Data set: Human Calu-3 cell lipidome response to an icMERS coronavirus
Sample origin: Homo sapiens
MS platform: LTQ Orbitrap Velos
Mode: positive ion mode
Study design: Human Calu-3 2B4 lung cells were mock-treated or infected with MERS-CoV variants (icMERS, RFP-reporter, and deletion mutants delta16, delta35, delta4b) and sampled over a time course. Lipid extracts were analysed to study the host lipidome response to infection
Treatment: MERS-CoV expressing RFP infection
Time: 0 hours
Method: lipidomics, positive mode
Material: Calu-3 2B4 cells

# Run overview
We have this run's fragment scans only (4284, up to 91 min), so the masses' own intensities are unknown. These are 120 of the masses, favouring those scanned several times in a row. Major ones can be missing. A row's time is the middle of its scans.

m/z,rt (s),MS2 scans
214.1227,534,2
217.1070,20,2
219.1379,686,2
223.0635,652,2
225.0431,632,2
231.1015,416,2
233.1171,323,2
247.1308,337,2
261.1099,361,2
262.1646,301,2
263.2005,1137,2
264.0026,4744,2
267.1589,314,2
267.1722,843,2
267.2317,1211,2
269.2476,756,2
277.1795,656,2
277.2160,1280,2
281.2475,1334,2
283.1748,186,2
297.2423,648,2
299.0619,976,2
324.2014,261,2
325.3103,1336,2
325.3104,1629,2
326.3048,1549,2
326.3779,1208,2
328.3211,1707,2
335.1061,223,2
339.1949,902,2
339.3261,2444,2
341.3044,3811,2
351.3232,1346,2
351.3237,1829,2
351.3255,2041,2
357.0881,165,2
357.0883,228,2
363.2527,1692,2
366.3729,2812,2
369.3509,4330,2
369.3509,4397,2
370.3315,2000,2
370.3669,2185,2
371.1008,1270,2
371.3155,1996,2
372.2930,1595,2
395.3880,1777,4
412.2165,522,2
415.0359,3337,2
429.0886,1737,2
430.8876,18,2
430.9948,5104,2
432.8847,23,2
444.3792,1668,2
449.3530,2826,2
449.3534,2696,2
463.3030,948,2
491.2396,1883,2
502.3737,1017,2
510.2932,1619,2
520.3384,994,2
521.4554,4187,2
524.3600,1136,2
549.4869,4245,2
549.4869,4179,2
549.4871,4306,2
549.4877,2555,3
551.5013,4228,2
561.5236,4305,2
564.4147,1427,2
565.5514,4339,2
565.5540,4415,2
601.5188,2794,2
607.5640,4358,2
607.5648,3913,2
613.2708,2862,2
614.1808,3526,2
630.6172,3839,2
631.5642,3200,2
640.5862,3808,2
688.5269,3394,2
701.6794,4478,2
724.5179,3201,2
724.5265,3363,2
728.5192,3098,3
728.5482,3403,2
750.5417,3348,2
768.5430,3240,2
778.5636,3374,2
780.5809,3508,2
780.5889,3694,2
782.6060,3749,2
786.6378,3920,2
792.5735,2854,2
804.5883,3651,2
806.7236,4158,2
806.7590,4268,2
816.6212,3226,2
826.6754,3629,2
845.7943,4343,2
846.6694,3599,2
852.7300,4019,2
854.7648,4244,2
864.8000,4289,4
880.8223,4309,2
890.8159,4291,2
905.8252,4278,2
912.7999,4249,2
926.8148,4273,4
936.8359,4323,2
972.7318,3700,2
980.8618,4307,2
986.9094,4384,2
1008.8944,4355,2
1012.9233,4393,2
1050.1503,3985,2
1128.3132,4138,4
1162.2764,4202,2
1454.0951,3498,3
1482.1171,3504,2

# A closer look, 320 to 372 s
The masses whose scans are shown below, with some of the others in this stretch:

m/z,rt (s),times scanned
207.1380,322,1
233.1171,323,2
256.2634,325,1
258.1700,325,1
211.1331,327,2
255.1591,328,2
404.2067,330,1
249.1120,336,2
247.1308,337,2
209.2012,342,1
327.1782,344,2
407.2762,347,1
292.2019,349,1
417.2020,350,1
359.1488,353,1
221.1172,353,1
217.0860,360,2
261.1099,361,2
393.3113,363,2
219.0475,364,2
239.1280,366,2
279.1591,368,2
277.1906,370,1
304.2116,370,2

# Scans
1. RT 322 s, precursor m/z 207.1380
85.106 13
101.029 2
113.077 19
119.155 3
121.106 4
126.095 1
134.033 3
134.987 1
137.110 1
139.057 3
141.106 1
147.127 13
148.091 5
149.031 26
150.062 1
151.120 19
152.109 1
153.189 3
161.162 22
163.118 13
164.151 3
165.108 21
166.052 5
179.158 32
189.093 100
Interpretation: Ion formula C13H19O2+; adduct and structure open. A better scan would help confirm this. Some main peaks are unassigned, so the spectrum may be mixed.

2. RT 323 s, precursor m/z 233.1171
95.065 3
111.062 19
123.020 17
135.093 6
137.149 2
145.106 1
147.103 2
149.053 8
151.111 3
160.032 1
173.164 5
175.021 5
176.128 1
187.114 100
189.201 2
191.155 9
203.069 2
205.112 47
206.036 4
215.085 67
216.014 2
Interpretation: Ion formula C14H17O3+; adduct and structure open. A better scan would help confirm this. Some main peaks are unassigned, so the spectrum may be mixed.

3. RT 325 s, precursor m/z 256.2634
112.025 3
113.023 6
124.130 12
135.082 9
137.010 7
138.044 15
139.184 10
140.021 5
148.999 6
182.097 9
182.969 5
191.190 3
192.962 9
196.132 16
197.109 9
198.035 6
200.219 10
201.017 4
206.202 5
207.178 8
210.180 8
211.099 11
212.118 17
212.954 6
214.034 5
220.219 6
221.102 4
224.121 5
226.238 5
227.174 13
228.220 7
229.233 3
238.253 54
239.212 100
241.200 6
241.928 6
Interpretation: Ion formula probably C16H34NO+.

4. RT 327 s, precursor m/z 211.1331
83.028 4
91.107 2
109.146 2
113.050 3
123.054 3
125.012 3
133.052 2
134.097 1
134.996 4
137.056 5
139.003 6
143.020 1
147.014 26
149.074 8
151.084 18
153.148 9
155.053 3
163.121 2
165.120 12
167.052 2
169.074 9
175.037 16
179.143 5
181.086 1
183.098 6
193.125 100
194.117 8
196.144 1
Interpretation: Ion formula C12H19O3+; adduct and structure open. A better scan would help confirm this.

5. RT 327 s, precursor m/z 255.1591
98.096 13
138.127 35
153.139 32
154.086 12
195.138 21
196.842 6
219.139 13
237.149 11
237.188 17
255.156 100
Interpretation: Precursor loses H2O to 237.149, C2H4O2 to 195.138. By mass alone: 153.139 C9H17N2+, 138.127 C9H16N+, 98.096 C6H12N+. No formula scored well. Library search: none.

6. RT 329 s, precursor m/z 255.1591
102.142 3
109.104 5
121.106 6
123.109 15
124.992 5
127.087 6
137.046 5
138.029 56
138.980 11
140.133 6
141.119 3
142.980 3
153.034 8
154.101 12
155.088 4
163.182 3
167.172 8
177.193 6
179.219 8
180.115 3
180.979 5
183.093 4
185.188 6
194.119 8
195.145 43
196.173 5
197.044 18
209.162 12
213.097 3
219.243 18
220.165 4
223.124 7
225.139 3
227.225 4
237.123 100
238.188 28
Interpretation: Ion formula probably C14H23O4+. A better scan would help confirm this. Some main peaks are unassigned, so the spectrum may be mixed.

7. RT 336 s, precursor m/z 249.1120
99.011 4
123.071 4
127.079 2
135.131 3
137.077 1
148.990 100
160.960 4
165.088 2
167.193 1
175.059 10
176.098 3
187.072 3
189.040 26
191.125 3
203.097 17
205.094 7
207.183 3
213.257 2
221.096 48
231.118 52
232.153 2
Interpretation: Ion formula C14H17O4+; adduct and structure open. A better scan would help confirm this. Some main peaks are unassigned, so the spectrum may be mixed.

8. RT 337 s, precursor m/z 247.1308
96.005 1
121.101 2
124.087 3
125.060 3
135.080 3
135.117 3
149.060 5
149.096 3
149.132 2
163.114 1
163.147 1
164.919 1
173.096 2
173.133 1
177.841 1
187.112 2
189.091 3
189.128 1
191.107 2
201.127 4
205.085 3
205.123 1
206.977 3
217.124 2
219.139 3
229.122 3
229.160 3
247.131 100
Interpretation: By mass alone: 149.132 C11H17+, 149.096 C10H13O+, 135.117 C10H15+, 135.080 C9H11O+, 125.060 C7H9O2+, 121.101 C9H13+. No formula scored well. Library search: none.

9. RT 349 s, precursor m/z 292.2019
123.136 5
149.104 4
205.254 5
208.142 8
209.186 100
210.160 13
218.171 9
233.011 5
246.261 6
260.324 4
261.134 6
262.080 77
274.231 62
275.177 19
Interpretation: Ion formula probably C16H26N3O2+. A better scan would help confirm this.

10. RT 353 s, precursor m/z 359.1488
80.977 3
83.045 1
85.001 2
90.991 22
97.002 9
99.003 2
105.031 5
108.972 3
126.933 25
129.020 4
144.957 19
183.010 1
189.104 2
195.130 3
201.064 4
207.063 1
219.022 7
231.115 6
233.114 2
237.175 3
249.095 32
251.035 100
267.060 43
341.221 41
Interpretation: Ion formula probably C20H23O6+. A better scan would help confirm this. Some main peaks are unassigned, so the spectrum may be mixed.

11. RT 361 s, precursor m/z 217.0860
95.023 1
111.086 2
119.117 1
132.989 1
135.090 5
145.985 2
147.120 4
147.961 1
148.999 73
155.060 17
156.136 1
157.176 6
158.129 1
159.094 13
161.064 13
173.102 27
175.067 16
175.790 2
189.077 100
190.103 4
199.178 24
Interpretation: Ion formula C13H13O3+; adduct and structure open. A better scan would help confirm this. Some main peaks are unassigned, so the spectrum may be mixed.

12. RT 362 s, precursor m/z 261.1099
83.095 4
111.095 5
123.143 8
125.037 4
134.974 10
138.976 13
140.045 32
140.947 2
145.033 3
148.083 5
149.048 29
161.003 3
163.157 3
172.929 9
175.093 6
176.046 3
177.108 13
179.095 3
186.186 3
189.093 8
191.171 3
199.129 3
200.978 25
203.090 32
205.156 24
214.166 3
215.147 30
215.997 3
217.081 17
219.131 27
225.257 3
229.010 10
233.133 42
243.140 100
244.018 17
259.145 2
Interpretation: Ion formula C13H18NaO4+; adduct and structure open. Another ion of the same compound would help confirm this. Some main peaks are unassigned, so the spectrum may be mixed.

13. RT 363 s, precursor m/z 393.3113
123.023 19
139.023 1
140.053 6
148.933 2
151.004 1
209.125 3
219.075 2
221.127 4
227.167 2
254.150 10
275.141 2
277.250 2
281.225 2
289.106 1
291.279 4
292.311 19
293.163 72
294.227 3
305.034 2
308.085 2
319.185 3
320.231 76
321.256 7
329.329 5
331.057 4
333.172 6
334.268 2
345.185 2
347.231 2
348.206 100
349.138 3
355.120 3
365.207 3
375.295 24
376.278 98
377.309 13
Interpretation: Ion formula probably C23H41N2O3+. A better scan would help confirm this. Some main peaks are unassigned, so the spectrum may be mixed.

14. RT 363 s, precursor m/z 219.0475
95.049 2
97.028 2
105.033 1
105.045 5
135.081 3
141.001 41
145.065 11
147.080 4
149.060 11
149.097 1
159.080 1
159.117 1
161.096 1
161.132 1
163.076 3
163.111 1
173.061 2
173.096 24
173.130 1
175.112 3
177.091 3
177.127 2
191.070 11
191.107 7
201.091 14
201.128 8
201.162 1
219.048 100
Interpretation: [M+H]+ of C12H10O2S, probably Diphenylsulfone, O=S(=O)(c1ccccc1)c1ccccc1.

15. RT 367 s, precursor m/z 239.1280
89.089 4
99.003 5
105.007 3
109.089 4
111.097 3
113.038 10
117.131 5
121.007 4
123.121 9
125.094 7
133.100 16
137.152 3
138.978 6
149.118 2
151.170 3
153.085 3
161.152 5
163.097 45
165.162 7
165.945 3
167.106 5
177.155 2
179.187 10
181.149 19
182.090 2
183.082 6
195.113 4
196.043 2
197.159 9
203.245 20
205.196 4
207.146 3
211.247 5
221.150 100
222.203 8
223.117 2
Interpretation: Ion formula C13H19O4+; adduct and structure open. A better scan would help confirm this. Some main peaks are unassigned, so the spectrum may be mixed.

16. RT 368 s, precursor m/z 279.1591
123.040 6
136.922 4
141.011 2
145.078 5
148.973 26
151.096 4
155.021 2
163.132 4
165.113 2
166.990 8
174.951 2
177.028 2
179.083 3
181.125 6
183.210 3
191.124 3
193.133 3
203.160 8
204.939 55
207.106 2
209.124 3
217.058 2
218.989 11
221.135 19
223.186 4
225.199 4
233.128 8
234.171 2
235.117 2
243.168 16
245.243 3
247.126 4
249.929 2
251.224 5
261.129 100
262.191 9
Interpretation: Ion formula C16H23O4+; adduct and structure open. A better scan would help confirm this. Some main peaks are unassigned, so the spectrum may be mixed.

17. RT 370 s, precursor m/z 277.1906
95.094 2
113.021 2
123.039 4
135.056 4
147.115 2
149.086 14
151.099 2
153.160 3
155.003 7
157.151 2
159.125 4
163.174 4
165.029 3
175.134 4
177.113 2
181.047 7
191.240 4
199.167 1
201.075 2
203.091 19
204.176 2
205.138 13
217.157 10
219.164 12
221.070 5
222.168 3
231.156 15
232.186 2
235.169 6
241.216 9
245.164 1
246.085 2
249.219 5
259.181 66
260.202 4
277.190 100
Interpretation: Ion formula probably C16H25N2O2+.

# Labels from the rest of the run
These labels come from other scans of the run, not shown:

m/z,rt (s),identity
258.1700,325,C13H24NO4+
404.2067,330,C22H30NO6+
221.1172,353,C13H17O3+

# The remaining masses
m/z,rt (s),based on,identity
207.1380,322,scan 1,probably C13H19O2+ (the spectrum may be mixed)
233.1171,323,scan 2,probably C14H17O3+ (the spectrum may be mixed)
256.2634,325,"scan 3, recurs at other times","tentatively C16H34NO+ (perhaps background, or a peak's tail)"
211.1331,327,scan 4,probably C12H19O3+
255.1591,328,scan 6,tentatively C14H23O4+ (the spectrum may be mixed)
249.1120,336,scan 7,probably C14H17O4+ (the spectrum may be mixed)
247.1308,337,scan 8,unknown
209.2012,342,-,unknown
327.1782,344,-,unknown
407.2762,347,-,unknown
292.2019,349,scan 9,tentatively C16H26N3O2+
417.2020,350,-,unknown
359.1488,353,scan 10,tentatively C20H23O6+ (the spectrum may be mixed)
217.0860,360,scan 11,probably C13H13O3+ (the spectrum may be mixed)
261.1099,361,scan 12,probably C13H18NaO4+ (the spectrum may be mixed)
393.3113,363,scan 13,tentatively C23H41N2O3+ (the spectrum may be mixed)
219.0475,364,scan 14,"likely Diphenylsulfone, C12H10O2S [M+H]+, usually a lab contaminant"
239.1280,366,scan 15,probably C13H19O4+ (the spectrum may be mixed)
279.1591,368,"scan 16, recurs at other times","probably C16H23O4+ (the spectrum may be mixed) (perhaps background, or a peak's tail)"
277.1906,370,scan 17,tentatively C16H25N2O2+
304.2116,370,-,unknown